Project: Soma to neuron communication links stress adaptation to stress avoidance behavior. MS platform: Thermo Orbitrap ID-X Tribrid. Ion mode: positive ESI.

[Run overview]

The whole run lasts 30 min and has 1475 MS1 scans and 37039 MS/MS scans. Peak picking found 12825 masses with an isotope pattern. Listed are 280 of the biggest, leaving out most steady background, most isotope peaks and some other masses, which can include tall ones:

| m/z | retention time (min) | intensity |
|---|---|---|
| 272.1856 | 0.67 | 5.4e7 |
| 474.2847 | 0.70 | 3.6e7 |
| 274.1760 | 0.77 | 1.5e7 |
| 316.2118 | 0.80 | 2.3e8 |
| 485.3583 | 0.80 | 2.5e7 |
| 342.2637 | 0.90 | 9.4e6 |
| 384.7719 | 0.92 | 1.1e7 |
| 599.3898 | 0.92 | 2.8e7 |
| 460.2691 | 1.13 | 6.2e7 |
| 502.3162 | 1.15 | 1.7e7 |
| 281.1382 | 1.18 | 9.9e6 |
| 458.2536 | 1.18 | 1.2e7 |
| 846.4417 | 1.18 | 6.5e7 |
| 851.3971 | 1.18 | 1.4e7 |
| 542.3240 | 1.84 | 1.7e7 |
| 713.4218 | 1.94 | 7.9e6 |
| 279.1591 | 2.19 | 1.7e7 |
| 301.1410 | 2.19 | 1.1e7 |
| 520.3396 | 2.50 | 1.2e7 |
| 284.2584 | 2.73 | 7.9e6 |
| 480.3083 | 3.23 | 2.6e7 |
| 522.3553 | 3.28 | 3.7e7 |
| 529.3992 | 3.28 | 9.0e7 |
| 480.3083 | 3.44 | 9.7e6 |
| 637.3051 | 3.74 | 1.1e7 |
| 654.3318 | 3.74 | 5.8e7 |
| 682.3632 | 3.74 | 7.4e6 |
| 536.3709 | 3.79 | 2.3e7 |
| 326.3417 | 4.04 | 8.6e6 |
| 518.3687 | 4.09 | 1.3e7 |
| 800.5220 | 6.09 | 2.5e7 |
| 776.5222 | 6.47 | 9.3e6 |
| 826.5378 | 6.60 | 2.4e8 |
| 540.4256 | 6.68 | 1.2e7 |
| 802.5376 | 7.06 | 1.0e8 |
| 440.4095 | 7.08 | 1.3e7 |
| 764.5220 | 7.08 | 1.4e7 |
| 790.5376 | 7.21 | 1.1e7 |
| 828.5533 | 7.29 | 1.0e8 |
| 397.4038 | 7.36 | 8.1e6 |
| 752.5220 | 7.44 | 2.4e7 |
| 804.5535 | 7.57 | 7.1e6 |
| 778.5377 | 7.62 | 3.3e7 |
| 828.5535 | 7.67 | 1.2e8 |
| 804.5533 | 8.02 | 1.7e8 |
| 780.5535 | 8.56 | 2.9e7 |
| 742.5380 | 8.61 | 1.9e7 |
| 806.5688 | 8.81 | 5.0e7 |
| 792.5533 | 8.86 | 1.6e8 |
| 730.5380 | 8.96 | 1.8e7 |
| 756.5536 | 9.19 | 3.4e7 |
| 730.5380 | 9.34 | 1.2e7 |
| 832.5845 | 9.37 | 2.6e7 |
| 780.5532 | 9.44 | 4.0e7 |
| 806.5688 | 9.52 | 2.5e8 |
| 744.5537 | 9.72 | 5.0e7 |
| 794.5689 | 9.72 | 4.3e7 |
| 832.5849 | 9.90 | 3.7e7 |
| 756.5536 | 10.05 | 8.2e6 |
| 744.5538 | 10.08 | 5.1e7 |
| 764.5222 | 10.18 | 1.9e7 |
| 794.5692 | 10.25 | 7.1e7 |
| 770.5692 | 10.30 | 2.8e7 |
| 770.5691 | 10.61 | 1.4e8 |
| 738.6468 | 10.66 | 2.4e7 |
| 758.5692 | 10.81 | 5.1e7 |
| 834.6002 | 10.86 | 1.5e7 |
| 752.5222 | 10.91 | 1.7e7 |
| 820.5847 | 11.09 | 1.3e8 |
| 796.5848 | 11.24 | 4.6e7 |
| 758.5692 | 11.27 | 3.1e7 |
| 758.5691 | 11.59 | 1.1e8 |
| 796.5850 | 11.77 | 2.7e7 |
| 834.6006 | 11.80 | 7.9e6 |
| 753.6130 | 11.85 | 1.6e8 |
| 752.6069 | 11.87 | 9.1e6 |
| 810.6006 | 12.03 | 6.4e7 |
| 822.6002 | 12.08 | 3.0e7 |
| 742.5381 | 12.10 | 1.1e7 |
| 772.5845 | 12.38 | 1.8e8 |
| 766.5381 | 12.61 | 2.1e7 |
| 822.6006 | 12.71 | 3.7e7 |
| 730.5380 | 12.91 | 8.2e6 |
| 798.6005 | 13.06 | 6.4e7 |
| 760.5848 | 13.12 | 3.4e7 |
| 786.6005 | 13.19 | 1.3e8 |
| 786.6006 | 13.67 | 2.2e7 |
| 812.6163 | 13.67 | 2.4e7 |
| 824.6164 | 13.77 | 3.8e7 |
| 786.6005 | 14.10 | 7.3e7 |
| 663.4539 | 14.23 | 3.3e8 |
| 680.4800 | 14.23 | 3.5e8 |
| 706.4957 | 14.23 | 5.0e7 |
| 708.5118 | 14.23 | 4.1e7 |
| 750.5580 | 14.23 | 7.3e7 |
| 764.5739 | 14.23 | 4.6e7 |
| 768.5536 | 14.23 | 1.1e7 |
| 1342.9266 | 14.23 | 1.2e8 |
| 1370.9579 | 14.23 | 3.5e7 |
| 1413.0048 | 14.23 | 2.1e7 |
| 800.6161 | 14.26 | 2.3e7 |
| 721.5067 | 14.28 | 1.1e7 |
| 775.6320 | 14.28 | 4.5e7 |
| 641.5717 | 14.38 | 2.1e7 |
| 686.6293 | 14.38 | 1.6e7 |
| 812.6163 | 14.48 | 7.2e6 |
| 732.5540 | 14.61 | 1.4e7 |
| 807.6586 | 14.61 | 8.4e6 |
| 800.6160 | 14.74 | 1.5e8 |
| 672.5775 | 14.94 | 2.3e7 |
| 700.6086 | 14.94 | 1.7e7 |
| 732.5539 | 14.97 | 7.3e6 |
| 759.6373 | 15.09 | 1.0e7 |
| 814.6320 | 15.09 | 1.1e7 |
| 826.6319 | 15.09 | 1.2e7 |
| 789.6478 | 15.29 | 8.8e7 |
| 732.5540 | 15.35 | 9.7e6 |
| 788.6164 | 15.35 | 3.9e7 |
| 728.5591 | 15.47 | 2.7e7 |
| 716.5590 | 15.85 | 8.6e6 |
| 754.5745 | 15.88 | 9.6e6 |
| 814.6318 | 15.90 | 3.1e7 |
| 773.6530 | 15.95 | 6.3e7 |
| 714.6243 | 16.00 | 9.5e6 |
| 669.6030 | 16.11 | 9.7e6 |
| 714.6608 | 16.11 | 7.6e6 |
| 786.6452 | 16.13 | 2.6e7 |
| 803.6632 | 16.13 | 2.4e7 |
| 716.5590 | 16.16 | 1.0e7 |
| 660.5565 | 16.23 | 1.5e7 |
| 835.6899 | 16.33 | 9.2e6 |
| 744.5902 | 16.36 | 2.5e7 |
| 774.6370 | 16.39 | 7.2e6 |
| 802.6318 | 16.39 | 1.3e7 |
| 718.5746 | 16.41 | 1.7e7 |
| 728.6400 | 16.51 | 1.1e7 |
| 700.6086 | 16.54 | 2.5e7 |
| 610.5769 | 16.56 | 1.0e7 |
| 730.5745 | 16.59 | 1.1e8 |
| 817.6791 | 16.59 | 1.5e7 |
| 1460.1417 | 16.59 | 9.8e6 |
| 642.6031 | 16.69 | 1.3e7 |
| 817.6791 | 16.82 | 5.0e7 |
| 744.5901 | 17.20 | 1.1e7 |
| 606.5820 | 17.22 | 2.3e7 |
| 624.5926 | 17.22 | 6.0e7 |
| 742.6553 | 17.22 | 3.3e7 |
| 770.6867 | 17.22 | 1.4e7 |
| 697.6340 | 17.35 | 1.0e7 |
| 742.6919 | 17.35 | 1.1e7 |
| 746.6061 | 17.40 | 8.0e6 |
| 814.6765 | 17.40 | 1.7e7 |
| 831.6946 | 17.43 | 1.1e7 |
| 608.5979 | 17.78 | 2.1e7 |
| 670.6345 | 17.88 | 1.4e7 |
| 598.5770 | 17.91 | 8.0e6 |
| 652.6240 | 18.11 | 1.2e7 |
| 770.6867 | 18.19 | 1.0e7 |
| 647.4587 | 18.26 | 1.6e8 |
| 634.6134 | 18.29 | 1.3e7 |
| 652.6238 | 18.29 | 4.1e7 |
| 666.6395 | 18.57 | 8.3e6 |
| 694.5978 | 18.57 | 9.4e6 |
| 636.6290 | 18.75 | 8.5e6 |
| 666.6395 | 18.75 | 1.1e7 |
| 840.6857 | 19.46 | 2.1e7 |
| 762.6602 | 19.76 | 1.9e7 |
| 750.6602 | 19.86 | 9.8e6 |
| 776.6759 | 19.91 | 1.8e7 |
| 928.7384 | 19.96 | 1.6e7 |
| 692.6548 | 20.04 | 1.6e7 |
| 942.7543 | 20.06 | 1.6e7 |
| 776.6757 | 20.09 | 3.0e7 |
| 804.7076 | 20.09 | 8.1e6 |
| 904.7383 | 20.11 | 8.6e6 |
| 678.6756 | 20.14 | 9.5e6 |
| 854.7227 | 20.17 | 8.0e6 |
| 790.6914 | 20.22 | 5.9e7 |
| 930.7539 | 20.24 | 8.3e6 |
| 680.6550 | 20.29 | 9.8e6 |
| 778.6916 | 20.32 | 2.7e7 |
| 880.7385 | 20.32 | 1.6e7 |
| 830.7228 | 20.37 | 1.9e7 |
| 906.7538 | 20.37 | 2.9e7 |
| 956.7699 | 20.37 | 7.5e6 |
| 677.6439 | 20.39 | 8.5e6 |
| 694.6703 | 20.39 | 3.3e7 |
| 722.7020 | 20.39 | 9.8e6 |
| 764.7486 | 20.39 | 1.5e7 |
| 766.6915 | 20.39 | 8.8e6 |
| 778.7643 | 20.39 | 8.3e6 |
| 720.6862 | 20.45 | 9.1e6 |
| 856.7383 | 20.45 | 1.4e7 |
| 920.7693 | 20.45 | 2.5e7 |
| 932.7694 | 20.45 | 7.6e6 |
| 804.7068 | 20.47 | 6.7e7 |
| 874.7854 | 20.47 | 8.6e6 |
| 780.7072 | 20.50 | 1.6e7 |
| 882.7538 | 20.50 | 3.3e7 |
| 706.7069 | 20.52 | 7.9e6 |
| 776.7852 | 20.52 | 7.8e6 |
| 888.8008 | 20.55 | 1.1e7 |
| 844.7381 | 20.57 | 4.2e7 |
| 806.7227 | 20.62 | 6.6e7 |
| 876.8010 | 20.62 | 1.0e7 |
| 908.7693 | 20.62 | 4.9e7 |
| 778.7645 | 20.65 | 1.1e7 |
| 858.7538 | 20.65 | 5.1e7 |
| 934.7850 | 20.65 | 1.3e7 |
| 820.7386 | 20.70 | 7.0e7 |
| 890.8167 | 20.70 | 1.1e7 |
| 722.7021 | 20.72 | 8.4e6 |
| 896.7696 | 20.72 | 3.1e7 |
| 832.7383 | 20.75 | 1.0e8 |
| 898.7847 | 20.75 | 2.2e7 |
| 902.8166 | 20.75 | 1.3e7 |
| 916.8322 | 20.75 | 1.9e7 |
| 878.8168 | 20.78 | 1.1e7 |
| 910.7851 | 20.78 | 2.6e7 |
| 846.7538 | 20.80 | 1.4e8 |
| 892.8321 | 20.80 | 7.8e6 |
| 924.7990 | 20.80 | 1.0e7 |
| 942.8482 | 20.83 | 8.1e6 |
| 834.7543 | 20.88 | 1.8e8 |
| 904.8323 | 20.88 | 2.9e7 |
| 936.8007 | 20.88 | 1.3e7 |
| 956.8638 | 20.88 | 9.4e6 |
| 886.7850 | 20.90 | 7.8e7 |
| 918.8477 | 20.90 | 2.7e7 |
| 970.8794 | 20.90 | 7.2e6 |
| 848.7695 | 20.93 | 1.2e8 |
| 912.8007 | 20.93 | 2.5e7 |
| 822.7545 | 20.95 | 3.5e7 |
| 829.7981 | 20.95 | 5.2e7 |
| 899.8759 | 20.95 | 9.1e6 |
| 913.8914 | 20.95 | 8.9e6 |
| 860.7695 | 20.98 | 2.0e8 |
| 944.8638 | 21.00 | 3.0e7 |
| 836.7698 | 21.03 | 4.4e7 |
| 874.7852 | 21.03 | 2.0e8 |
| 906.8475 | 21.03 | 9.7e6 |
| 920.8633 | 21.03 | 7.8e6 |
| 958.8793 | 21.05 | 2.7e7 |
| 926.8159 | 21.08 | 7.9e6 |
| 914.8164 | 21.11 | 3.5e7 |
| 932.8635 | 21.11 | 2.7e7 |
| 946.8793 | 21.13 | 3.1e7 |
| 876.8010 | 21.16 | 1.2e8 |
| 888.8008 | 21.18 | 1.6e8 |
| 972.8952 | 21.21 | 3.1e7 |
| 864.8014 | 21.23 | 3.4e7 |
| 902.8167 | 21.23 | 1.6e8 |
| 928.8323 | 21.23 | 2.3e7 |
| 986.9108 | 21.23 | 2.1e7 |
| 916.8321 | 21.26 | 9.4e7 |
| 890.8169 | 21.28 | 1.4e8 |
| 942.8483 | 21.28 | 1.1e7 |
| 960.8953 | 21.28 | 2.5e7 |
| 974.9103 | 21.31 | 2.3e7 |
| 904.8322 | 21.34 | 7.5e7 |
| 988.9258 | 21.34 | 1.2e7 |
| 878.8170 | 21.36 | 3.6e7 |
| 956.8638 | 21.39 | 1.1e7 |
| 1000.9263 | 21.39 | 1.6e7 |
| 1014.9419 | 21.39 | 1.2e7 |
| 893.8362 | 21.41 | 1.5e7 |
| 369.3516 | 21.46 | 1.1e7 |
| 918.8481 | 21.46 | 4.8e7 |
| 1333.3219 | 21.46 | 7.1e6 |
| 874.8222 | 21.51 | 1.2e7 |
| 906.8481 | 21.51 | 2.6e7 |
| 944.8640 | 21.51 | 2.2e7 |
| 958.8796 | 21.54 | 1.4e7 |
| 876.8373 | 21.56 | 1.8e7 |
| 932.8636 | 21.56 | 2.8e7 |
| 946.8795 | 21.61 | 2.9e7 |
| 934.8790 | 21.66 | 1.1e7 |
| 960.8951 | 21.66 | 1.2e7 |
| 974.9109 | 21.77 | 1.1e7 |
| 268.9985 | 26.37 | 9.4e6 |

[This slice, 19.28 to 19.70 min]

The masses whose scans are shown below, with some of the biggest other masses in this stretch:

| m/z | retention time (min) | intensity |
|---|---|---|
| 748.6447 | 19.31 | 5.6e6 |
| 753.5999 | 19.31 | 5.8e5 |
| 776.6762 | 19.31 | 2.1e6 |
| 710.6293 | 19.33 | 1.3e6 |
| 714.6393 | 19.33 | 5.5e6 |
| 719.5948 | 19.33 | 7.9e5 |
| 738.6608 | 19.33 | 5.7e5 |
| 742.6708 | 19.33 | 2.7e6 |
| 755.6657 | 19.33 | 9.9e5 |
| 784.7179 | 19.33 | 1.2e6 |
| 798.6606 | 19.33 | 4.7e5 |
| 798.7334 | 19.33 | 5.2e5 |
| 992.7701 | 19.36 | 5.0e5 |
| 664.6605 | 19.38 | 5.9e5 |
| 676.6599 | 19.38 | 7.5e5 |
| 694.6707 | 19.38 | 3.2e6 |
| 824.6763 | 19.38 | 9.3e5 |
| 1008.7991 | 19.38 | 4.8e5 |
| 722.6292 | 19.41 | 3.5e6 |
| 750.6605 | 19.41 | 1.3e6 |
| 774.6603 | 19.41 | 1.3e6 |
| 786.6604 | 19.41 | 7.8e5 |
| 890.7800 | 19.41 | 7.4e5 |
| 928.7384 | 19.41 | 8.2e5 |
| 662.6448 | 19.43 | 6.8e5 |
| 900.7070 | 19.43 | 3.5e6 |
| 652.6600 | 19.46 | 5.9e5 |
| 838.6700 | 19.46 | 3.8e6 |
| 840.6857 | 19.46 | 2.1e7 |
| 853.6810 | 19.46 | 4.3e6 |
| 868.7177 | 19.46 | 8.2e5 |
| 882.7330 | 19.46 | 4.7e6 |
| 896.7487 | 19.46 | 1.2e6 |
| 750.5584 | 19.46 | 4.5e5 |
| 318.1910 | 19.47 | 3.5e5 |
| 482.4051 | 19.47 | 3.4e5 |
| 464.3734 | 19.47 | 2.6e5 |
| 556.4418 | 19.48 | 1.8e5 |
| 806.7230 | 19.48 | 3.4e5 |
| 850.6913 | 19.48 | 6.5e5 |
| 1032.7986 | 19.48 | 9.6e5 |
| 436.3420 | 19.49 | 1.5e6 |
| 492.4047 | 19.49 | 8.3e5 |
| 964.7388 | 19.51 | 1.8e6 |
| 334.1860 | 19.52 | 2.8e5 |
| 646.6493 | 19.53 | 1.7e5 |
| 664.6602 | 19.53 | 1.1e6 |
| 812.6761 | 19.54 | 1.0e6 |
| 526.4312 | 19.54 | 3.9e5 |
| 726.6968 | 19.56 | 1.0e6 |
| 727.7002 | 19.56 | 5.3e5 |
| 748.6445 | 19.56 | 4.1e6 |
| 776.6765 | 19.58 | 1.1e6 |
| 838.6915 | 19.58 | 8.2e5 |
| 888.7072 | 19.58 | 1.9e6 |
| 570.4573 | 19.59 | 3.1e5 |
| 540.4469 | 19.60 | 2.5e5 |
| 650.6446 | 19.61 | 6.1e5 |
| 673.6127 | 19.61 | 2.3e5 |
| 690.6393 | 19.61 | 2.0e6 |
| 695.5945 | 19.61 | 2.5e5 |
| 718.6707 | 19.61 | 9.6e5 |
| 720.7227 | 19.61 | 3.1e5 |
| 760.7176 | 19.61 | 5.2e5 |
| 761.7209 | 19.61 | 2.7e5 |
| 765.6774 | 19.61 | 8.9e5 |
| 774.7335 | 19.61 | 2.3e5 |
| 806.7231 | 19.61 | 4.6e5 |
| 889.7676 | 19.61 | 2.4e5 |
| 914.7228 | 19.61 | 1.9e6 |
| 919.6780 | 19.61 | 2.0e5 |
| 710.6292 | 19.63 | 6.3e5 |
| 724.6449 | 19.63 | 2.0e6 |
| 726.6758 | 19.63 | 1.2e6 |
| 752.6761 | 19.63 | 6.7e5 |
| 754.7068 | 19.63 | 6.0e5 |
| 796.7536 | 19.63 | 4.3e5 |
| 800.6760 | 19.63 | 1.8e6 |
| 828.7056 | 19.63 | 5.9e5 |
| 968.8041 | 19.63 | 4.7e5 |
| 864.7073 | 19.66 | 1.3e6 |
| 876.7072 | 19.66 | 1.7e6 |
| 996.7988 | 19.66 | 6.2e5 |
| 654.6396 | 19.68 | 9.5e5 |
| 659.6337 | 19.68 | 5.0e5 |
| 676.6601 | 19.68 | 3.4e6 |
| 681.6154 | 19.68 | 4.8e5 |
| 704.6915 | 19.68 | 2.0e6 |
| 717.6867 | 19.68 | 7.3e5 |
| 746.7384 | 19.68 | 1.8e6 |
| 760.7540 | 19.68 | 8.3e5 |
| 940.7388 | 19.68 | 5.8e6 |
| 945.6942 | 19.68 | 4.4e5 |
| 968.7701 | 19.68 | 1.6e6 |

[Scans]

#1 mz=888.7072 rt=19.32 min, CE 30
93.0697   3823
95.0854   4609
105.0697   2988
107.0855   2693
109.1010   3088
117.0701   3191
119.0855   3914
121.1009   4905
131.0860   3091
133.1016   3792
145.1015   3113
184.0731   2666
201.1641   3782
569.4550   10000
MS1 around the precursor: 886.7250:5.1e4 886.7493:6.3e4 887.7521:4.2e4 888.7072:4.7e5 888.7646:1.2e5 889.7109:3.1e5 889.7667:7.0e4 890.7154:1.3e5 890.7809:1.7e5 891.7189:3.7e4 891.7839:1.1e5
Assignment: Ion formula C57H94NO6+; adduct and structure open. Likely class: Glycerolipids.
Annotated peaks: 93.0697 = C7H9+; 95.0854 = C7H11+; 105.0697 = C8H9+; 107.0855 = C8H11+; 109.1010 = C8H13+; 117.0701 = C9H9+; 119.0855 = C9H11+; 121.1009 = C9H13+; 131.0860 = C10H11+; 133.1016 = C10H13+; 145.1015 = C11H13+; 201.1641 = C15H21+; 569.4550 = C37H61O4+

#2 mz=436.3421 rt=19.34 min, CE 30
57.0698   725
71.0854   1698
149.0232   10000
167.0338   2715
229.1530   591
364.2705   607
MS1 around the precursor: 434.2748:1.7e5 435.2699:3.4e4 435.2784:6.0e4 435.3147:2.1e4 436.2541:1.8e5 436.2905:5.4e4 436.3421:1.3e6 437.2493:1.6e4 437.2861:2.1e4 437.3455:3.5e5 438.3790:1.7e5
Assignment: Likely formula C26H42O4 ([M+NH4]+, ion C26H46NO4+). Likely class: Benzene and substituted derivatives.
Chance of each structure for C26H42O4 [M+NH4]+: Dinonyl phthalate, CCCCCCCCCOC(=O)c1ccccc1C(=O)OCCCCCCCCC 0.11; Octyl decyl phthalate, CCCCCCCCCCOC(=O)c1ccccc1C(=O)OCCCCCCCC 0.05; 1-O-heptyl 2-O-undecyl benzene-1,2-dicarboxylate, CCCCCCCCCCCOC(=O)c1ccccc1C(=O)OCCCCCCC 0.04; bis(2-ethylheptyl) benzene-1,2-dicarboxylate, CCCCCC(CC)COC(=O)c1ccccc1C(=O)OCC(CC)CCCCC 0.03; other 0.77
Annotated peaks: 57.0698 = C4H9+; 71.0854 = C5H11+; 149.0232 = C8H5O3+; 167.0338 = C8H7O4+

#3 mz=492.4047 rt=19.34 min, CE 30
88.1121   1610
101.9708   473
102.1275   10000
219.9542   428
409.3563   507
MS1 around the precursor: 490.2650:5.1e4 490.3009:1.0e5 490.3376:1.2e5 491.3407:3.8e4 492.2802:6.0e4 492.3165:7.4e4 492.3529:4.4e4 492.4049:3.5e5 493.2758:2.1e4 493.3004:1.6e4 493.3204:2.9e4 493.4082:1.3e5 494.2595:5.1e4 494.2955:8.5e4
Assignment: Ion formula probably C30H54NO4+.
Annotated peaks: 88.1121 = C5H14N+; 102.1275 = C6H16N+

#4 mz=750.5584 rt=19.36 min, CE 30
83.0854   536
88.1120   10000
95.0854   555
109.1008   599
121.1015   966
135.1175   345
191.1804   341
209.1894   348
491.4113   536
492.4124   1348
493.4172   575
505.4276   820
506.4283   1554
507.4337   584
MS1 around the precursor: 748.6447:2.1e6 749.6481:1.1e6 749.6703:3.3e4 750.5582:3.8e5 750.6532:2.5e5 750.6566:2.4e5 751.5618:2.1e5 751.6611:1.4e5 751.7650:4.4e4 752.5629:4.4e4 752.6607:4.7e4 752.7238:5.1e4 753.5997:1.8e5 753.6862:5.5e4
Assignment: Low-mass fragments fit 109.1008 C8H13+, 95.0854 C7H11+, 88.1120 C5H14N+, 83.0854 C6H11+. No confident formula. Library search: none. The spectrum may be mixed.

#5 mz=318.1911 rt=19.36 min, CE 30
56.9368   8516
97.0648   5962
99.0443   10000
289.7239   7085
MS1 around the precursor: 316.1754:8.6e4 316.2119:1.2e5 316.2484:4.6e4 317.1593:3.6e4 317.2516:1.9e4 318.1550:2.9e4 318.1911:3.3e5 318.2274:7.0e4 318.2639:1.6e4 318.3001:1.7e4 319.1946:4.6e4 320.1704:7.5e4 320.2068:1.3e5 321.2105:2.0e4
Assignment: Ion formula probably C15H28NO6+.
Annotated peaks: 97.0648 = C6H9O+; 99.0443 = C5H7O2+

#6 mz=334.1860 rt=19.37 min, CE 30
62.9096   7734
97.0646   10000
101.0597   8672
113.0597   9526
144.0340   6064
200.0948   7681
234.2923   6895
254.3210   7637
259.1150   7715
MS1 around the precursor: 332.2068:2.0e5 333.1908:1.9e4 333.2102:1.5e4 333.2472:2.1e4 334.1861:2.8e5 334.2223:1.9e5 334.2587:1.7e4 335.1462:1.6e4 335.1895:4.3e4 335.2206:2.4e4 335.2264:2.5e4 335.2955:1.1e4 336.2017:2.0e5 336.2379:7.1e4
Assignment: Ion formula C15H28NO7+; adduct and structure open. This scan alone may not settle the call. Much of the strong signal is not assigned to this ion.

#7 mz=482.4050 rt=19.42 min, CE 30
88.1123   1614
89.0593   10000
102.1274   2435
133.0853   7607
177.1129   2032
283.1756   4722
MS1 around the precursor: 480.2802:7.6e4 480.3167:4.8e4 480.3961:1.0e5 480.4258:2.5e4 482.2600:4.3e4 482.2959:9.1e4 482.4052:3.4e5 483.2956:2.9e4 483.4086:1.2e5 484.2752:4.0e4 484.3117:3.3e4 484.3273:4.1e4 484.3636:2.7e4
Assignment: Ion formula C25H56NO7+; adduct and structure open. Likely class: Organooxygen compounds.
Annotated peaks: 283.1756 = C12H27O7+

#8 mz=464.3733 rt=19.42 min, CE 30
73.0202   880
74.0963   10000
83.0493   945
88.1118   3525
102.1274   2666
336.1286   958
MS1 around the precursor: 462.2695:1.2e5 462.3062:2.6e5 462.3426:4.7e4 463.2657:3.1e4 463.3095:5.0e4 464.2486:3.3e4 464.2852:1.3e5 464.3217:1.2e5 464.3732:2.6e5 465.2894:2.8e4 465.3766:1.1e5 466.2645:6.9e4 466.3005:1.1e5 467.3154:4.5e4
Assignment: Ion formula C28H50NO4+; adduct and structure open.
Annotated peaks: 74.0963 = C4H12N+; 83.0493 = C5H7O+; 88.1118 = C5H14N+; 102.1274 = C6H16N+

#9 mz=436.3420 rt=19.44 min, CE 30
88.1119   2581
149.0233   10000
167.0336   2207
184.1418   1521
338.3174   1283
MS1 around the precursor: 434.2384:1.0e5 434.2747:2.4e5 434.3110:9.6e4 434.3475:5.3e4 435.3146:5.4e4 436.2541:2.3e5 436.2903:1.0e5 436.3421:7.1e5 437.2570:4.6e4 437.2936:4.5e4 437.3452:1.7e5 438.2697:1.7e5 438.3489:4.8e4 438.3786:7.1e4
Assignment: Ion formula probably C26H46NO4+. Likely class: Benzene and substituted derivatives.
Annotated peaks: 149.0233 = C8H5O3+; 167.0336 = C8H7O4+

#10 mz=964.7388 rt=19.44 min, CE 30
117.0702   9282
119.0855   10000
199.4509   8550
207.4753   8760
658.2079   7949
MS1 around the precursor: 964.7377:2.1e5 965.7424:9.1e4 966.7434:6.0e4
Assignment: Ion formula probably C63H98NO6+.

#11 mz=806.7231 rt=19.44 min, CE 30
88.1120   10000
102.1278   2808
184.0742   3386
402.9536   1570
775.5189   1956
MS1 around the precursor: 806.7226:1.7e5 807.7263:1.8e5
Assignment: Low-mass fragments fit 102.1278 C6H16N+, 88.1120 C5H14N+. No confident formula. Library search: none.

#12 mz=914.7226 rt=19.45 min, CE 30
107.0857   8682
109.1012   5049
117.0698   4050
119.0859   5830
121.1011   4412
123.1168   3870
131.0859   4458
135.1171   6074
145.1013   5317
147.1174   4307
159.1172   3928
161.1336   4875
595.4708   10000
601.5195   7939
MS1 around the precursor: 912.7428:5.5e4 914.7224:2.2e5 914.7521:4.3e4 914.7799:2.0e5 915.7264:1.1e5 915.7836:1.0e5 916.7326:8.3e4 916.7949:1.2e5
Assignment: Ion formula probably C59H96NO6+.
Annotated peaks: 107.0857 = C8H11+; 109.1012 = C8H13+; 117.0698 = C9H9+; 119.0859 = C9H11+; 121.1011 = C9H13+; 123.1168 = C9H15+; 131.0859 = C10H11+; 135.1171 = C10H15+; 145.1013 = C11H13+; 147.1174 = C11H15+; 159.1172 = C12H15+; 595.4708 = C39H63O4+; 601.5195 = C39H69O4+

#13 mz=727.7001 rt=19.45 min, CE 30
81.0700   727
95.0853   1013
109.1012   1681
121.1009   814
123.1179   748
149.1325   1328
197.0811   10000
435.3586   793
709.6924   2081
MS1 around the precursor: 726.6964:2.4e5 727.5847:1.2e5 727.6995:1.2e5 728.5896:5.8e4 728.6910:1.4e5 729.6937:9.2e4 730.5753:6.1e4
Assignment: Ion formula probably C45H92NO5+. What was isolated is the M+1 isotope of that ion. The spectrum may be mixed.

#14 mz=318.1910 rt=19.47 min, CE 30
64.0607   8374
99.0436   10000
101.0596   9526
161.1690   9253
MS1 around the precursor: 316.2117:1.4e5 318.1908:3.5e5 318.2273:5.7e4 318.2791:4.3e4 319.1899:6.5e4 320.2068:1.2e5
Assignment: Ion formula probably C15H28NO6+. This scan alone may not settle the call.
Annotated peaks: 99.0436 = C5H7O2+; 101.0596 = C5H9O2+

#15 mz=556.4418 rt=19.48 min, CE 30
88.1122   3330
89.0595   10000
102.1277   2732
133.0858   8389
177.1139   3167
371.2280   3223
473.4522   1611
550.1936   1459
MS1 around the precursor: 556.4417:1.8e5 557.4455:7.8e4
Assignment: Ion formula C28H62NO9+; adduct and structure open. Likely class: Organooxygen compounds.
Annotated peaks: 89.0595 = C4H9O2+; 133.0858 = C6H13O3+; 177.1139 = C11H15NO+•; 371.2280 = C16H35O9+

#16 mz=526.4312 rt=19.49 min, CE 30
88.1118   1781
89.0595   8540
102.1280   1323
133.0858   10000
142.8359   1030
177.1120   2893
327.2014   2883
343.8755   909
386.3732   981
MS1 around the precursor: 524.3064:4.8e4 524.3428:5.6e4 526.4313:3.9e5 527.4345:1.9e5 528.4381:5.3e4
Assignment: Likely formula C27H56O8 ([M+NH4]+, ion C27H60NO8+). Likely class: Organooxygen compounds.
Chance of each structure for C27H56O8 [M+NH4]+: CCCCCCCCCCCCCOCCOCCOCCOCCOCCOCCOCCO 0.19; CCCCCCCCCCCC(C)OCCOCCOCCOCCOCCOCCOCCO (in silico) 0.10; other 0.71
Annotated peaks: 327.2014 = C14H31O8+

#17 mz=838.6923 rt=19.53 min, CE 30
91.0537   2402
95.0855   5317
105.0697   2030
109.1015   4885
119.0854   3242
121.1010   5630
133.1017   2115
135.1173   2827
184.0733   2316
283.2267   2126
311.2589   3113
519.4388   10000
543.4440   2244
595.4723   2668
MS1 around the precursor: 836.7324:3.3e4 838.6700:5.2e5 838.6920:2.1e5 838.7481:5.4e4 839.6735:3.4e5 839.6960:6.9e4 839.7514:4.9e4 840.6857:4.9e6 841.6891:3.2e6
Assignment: Likely formula C53H88O6 ([M+NH4]+, ion C53H92NO6+).
Annotated peaks: 91.0537 = C7H7+; 95.0855 = C7H11+; 105.0697 = C8H9+; 109.1015 = C8H13+; 119.0854 = C9H11+; 121.1010 = C9H13+; 133.1017 = C10H13+; 135.1173 = C10H15+; 283.2267 = C17H31O3+; 519.4388 = C33H59O4+; 595.4723 = C39H63O4+

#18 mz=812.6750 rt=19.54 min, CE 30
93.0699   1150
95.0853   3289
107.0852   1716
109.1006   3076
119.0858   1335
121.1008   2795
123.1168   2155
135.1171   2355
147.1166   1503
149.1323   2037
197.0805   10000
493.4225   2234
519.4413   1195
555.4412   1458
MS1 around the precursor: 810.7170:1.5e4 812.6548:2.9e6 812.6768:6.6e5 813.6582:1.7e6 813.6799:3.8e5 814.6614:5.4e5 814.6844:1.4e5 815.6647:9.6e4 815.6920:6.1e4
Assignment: Ion formula probably C51H90NO6+.
Annotated peaks: 93.0699 = C7H9+; 95.0853 = C7H11+; 107.0852 = C8H11+; 109.1006 = C8H13+; 119.0858 = C9H11+; 121.1008 = C9H13+; 123.1168 = C9H15+; 135.1171 = C10H15+; 147.1166 = C11H15+; 149.1323 = C11H17+; 197.0805 = C10H13O4+; 519.4413 = C33H59O4+; 555.4412 = C36H59O4+

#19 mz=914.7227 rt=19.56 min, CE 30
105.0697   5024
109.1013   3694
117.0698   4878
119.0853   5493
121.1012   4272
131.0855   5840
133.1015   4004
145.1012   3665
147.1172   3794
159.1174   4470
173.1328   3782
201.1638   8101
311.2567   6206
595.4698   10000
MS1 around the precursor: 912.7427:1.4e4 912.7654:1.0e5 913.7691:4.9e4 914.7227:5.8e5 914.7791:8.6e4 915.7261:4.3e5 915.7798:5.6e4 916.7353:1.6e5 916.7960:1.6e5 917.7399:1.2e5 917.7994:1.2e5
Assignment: Likely formula C59H92O6 ([M+NH4]+, ion C59H96NO6+). Likely class: Glycerolipids.
Annotated peaks: 105.0697 = C8H9+; 109.1013 = C8H13+; 117.0698 = C9H9+; 119.0853 = C9H11+; 121.1012 = C9H13+; 131.0855 = C10H11+; 133.1015 = C10H13+; 145.1012 = C11H13+; 147.1172 = C11H15+; 159.1174 = C12H15+; 173.1328 = C13H17+; 201.1638 = C15H21+; 311.2567 = C19H35O3+; 595.4698 = C39H63O4+

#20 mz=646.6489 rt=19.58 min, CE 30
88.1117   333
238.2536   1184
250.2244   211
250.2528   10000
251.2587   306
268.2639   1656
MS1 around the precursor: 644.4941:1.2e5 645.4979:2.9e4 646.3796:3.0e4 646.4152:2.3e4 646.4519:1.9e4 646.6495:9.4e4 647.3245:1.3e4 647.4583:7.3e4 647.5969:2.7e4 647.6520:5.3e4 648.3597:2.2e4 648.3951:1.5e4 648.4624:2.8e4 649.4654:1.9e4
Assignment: [M+H-H2O]+ of Cer 43:1;O2, C43H85NO3.
Annotated peaks: 250.2528 = C17H32N+; 268.2639 = C17H34NO+

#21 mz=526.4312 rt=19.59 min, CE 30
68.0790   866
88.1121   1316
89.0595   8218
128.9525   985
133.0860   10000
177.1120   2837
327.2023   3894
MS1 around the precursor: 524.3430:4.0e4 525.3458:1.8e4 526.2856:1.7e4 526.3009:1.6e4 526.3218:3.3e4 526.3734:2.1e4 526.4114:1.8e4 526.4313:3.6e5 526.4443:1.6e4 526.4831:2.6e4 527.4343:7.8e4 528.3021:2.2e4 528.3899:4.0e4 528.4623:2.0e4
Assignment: Likely formula C27H56O8 ([M+NH4]+, ion C27H60NO8+). Likely class: Organooxygen compounds.
Chance of each structure for C27H56O8 [M+NH4]+: CCCCCCCCCCCCCOCCOCCOCCOCCOCCOCCOCCO 0.19; CCCCCCCCCCCC(C)OCCOCCOCCOCCOCCOCCOCCO (in silico) 0.10; other 0.71

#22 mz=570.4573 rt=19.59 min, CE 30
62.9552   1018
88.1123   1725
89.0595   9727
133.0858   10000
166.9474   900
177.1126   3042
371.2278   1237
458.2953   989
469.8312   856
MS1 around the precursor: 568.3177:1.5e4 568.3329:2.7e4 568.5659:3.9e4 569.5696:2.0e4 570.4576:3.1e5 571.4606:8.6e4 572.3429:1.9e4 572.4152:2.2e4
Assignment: Likely formula C29H60O9 ([M+NH4]+, ion C29H64NO9+).
Chance of each structure for C29H60O9 [M+NH4]+: CCCCCCCCCCCC(C)OCCOCCOCCOCCOCCOCCOCCOCCO 0.26; CCCCCCCCCCCCCOCCOCCOCCOCCOCCOCCOCCOCCO 0.14; CCCCCCCCCCC(CC)OCCOCCOCCOCCOCCOCCOCCOCCO (in silico) 0.04; CCCCCCC(CCCCCC)OCCOCCOCCOCCOCCOCCOCCOCCO (in silico) 0.03; other 0.53
Annotated peaks: 89.0595 = C4H9O2+; 133.0858 = C6H13O3+; 177.1126 = C8H17O4+; 371.2278 = C16H35O9+

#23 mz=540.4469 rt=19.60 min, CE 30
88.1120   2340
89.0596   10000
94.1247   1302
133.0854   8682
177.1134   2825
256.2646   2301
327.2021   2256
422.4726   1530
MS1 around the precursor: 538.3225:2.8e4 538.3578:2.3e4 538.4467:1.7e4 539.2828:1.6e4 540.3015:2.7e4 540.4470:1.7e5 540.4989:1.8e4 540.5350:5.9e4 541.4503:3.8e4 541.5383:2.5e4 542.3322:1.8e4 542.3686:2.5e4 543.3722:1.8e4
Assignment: Ion formula C28H62NO8+; adduct and structure open. Likely class: Organooxygen compounds.

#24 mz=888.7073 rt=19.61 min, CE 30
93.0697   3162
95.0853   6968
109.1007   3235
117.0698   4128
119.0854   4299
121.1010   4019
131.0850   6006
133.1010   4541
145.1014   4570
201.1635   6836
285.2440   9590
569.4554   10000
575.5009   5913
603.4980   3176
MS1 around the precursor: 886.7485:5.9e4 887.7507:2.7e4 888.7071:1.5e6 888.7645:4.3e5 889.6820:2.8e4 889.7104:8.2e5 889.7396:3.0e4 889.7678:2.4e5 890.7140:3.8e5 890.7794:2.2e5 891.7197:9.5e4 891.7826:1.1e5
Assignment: Ion formula C57H94NO6+; adduct and structure open. Likely class: Glycerolipids.
Annotated peaks: 93.0697 = C7H9+; 95.0853 = C7H11+; 109.1007 = C8H13+; 117.0698 = C9H9+; 119.0854 = C9H11+; 121.1010 = C9H13+; 131.0850 = C10H11+; 133.1010 = C10H13+; 145.1014 = C11H13+; 201.1635 = C15H21+; 285.2440 = C20H31N+•; 569.4554 = C37H61O4+; 575.5009 = C37H67O4+; 603.4980 = C38H67O5+

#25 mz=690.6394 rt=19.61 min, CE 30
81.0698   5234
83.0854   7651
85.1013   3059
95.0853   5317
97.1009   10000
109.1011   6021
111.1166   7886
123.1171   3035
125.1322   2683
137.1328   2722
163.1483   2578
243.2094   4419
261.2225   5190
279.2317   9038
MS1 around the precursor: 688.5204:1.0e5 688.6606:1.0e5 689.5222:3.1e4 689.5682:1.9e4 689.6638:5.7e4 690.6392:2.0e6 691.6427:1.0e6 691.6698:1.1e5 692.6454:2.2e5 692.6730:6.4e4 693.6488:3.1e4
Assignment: Likely formula C44H80O4 ([M+NH4]+, ion C44H84NO4+).
Annotated peaks: 81.0698 = C6H9+; 83.0854 = C6H11+; 85.1013 = C6H13+; 95.0853 = C7H11+; 97.1009 = C7H13+; 109.1011 = C8H13+; 111.1166 = C8H15+; 123.1171 = C9H15+; 125.1322 = C9H17+; 137.1328 = C10H17+; 163.1483 = C12H19+; 243.2094 = C18H27+; 279.2317 = C18H31O2+

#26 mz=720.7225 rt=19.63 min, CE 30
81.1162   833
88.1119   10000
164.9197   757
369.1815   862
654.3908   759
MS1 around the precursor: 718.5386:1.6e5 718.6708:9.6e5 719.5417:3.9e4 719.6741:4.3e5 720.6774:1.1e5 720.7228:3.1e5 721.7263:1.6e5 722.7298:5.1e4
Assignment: Low-mass fragments fit 88.1119 C5H14N+. Ranked ion formulas (unconfirmed): C47H94NO3+ 0.37. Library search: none.

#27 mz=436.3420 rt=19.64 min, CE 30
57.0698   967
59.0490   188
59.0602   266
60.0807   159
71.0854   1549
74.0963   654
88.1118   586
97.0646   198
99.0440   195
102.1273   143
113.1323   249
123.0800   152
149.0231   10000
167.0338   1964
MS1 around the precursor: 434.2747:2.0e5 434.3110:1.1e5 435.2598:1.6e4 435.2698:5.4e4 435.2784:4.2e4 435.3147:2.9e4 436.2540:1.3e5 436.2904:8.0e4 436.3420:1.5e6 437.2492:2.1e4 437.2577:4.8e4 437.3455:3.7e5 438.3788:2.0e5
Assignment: Likely formula C26H42O4 ([M+NH4]+, ion C26H46NO4+). Likely class: Benzene and substituted derivatives.
Annotated peaks: 57.0698 = C4H9+; 71.0854 = C5H11+; 149.0231 = C8H5O3+; 167.0338 = C8H7O4+

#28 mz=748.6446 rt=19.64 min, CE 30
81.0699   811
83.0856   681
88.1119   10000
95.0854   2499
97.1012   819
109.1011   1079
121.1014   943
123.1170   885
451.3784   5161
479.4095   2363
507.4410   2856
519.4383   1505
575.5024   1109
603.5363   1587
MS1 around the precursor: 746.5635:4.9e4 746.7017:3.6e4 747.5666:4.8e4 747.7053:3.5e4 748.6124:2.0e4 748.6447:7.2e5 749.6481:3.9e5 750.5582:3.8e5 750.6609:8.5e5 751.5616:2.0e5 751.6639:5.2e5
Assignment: Ion formula C46H86NO6+; adduct and structure open. Likely class: Glycerolipids.
Annotated peaks: 81.0699 = C6H9+; 83.0856 = C6H11+; 95.0854 = C7H11+; 97.1012 = C7H13+; 109.1011 = C8H13+; 121.1014 = C9H13+; 123.1170 = C9H15+; 451.3784 = C28H51O4+; 479.4095 = C30H55O4+; 507.4410 = C32H59O4+; 575.5024 = C37H67O4+

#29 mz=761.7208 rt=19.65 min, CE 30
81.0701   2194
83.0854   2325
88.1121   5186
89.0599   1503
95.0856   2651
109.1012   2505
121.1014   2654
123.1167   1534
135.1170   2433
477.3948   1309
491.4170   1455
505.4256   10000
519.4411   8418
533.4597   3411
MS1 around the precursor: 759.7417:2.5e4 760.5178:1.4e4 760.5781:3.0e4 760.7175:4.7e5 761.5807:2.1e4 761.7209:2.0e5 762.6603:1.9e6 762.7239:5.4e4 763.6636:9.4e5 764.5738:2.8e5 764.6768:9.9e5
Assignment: Low-mass fragments fit 135.1170 C10H15+, 123.1167 C9H15+, 121.1014 C9H13+, 109.1012 C8H13+, 95.0856 C7H11+, 89.0599 C4H9O2+, 88.1121 C5H14N+, 83.0854 C6H11+, 81.0701 C6H9+. No confident formula. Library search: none.

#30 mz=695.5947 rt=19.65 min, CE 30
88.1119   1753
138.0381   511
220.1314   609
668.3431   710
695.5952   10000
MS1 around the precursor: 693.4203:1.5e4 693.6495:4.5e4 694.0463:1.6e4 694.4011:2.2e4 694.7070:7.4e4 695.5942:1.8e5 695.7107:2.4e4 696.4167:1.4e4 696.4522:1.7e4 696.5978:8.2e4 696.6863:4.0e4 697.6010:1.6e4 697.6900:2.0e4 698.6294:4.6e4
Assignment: Comes out with scan 25, and together they fit one molecule, C44H80O4, as [M+NH4]+ there and [M+Na]+ here. So this ion is probably C44H80NaO4+.

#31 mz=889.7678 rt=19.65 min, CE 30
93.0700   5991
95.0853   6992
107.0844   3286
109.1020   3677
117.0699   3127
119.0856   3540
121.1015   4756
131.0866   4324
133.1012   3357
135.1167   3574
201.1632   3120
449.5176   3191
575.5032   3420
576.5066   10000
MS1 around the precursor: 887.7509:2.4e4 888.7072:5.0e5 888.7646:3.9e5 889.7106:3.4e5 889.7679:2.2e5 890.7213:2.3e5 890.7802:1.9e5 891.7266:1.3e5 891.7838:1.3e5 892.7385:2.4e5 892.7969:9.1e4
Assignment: Ion formula probably C55H102NO7+. What was isolated is the M+1 isotope of that ion. The spectrum may be mixed.

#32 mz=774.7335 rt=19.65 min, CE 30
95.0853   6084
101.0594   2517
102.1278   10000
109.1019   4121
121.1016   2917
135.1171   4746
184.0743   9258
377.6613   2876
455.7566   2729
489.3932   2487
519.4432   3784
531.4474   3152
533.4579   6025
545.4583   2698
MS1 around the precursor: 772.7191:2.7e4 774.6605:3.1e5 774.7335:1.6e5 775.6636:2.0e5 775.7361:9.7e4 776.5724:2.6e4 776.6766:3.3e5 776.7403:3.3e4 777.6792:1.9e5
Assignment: Low-mass fragments fit 135.1171 C10H15+, 102.1278 C6H16N+, 101.0594 C5H9O2+, 95.0853 C7H11+. No confident formula. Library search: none. The spectrum may be mixed.

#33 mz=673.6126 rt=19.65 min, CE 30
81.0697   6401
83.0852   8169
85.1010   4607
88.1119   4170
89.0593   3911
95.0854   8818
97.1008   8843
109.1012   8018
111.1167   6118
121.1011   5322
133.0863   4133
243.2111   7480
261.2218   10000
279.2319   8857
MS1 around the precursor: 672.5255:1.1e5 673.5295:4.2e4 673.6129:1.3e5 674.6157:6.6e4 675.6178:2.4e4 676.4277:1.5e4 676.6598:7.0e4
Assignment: Elutes with scan 25, and the two masses fit one molecule, C44H80O4, as [M+NH4]+ there and [M+H]+ here. That would make the ion C44H81O4+.
Annotated peaks: 81.0697 = C6H9+; 83.0852 = C6H11+; 85.1010 = C6H13+; 95.0854 = C7H11+; 97.1008 = C7H13+; 109.1012 = C8H13+; 111.1167 = C8H15+; 121.1011 = C9H13+; 243.2111 = C18H27+; 261.2218 = C18H29O+; 279.2319 = C18H31O2+

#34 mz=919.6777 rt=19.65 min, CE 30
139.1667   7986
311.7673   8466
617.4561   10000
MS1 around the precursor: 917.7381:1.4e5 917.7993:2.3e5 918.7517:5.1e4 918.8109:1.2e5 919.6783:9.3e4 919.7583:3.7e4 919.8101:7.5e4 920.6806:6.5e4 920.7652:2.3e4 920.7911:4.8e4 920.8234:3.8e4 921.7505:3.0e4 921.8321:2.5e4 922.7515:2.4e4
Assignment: Comes out with scan 19, and together they fit one molecule, C59H92O6, as [M+NH4]+ there and [M+Na]+ here. That would make the ion C59H92NaO6+.

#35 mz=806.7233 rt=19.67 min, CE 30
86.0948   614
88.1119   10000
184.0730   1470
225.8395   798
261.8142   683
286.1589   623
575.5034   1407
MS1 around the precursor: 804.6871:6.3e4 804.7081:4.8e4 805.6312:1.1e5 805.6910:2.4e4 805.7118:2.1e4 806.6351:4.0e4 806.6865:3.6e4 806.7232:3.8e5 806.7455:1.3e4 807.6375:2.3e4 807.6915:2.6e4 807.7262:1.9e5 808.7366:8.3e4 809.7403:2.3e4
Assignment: Ion formula C50H96NO6+; adduct and structure open.
Annotated peaks: 575.5034 = C37H67O4+

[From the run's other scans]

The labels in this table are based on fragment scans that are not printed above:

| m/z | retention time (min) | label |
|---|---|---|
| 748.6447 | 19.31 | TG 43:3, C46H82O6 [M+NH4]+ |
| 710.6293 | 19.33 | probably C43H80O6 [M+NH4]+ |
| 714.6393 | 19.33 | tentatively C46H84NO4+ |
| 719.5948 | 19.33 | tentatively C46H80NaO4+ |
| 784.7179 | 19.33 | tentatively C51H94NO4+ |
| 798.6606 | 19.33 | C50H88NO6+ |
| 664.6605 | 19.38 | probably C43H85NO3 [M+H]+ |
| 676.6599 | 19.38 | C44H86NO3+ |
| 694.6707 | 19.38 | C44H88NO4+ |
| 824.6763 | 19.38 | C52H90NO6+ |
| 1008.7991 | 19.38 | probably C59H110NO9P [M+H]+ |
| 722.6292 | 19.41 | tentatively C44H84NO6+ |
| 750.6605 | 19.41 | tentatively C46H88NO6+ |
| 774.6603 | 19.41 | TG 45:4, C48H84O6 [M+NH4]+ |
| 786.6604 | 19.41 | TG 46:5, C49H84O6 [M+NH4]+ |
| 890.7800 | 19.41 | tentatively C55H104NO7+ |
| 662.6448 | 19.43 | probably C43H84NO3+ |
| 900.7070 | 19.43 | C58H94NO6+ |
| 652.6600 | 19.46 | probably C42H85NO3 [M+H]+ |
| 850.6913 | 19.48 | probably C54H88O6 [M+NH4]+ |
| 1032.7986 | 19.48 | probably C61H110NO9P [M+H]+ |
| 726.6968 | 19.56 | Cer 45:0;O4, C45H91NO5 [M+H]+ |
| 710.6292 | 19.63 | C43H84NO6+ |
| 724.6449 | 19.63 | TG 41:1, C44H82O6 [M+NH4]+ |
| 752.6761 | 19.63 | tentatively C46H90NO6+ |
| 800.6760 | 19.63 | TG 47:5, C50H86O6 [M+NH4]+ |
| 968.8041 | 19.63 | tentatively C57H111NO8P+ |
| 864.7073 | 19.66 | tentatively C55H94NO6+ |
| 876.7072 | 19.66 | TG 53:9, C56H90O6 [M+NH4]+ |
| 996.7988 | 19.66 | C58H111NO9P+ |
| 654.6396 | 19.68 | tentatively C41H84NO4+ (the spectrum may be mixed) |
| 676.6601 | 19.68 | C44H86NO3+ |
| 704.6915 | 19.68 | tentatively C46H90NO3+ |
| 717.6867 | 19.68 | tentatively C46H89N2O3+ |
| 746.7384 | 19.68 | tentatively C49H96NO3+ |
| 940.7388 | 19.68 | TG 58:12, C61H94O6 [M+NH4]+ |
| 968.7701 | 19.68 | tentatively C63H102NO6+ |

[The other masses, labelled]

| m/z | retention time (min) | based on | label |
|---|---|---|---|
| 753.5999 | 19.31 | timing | probably [M+Na]+ of the molecule that gives 748.6447 (TG 43:3) |
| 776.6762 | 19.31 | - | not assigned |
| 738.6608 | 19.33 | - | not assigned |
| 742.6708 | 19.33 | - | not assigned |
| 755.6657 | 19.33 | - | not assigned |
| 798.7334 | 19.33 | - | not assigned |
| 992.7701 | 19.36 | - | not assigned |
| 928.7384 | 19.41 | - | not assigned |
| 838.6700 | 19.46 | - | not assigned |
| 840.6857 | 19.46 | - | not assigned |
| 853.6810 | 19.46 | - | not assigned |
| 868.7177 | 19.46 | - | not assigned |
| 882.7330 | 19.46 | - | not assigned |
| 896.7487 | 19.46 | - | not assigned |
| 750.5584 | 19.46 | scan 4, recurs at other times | not assigned (perhaps background, or a peak's tail) |
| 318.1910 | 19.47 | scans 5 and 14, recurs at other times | tentatively C15H28NO6+ (perhaps background, or a peak's tail) |
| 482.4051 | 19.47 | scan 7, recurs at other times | C25H56NO7+ (perhaps background, or a peak's tail) |
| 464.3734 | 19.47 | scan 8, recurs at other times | C28H50NO4+ (perhaps background, or a peak's tail) |
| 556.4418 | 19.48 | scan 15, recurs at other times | C28H62NO9+ (perhaps background, or a peak's tail) |
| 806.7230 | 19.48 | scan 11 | not assigned |
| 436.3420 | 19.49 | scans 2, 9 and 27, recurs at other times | probably C26H42O4 [M+NH4]+ (perhaps background, or a peak's tail) |
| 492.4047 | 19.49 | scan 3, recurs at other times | tentatively C30H54NO4+ (perhaps background, or a peak's tail) |
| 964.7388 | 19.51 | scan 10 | tentatively C63H98NO6+ |
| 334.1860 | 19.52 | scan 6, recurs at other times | probably C15H28NO7+ (the spectrum may be mixed) (perhaps background, or a peak's tail) |
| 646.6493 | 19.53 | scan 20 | Cer 43:1;O2, C43H85NO3 [M+H-H2O]+ |
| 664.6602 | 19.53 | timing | probably [M+H]+ of the molecule that gives 646.6493 (Cer 43:1;O2) |
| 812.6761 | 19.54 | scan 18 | tentatively C51H90NO6+ |
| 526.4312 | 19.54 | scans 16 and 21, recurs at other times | probably C27H56O8 [M+NH4]+ (perhaps background, or a peak's tail) |
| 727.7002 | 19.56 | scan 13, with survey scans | probably an isotope peak of 726.6968 |
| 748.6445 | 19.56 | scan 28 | C46H86NO6+ |
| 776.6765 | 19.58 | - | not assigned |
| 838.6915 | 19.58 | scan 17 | probably C53H88O6 [M+NH4]+ |
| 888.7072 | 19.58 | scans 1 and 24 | C57H94NO6+ |
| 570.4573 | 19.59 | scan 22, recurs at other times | probably C29H60O9 [M+NH4]+ (perhaps background, or a peak's tail) |
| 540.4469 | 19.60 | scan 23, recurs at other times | C28H62NO8+ (perhaps background, or a peak's tail) |
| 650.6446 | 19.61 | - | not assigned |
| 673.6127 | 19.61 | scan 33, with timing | probably [M+H]+ of the molecule that gives 690.6393 (C44H80O4) |
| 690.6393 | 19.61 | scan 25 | probably C44H80O4 [M+NH4]+ |
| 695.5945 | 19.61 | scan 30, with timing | probably [M+Na]+ of the molecule that gives 690.6393 (C44H80O4) |
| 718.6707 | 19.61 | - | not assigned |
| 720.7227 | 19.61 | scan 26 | not assigned |
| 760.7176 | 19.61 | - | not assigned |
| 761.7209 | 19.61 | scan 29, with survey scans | probably an isotope peak of 760.7176 |
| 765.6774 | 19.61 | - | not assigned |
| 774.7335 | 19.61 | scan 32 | not assigned |
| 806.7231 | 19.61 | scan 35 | C50H96NO6+ |
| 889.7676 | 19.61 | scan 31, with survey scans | probably an isotope peak of 888.7645 |
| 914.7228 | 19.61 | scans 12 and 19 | probably C59H92O6 [M+NH4]+ |
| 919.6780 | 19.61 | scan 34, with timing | probably [M+Na]+ of the molecule that gives 914.7228 (C59H92O6) |
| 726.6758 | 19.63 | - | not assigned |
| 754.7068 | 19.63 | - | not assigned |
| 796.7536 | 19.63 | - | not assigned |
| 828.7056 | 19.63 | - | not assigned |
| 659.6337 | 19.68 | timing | probably [M+H]+ of the molecule that gives 676.6601 (C44H82O3) |
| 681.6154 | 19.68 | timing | probably [M+Na]+ of the molecule that gives 676.6601 (C44H82O3) |
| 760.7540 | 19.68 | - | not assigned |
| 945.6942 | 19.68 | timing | probably [M+Na]+ of the molecule that gives 940.7388 (TG 58:12) |

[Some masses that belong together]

- At 19.31 min, 2 masses probably come from one molecule, TG 43:3 (C46H82O6): 748.6447 [M+NH4]+ and 753.5999 [M+Na]+.
- At 19.53 min, 2 masses probably come from one molecule, Cer 43:1;O2 (C43H85NO3): 646.6493 [M+H-H2O]+ and 664.6602 [M+H]+.
- At 19.61 min, 3 masses probably come from one molecule, C44H80O4: 690.6393 [M+NH4]+, 673.6127 [M+H]+ and 695.5945 [M+Na]+.
- At 19.61 min, 2 masses probably come from one molecule, C59H92O6: 914.7228 [M+NH4]+ and 919.6780 [M+Na]+.
- At 19.68 min, 2 masses probably come from one molecule, TG 58:12 (C61H94O6): 940.7388 [M+NH4]+ and 945.6942 [M+Na]+.
- At 19.68 min, 3 masses probably come from one molecule, C44H82O3: 676.6601 [M+NH4]+, 659.6337 [M+H]+ and 681.6154 [M+Na]+.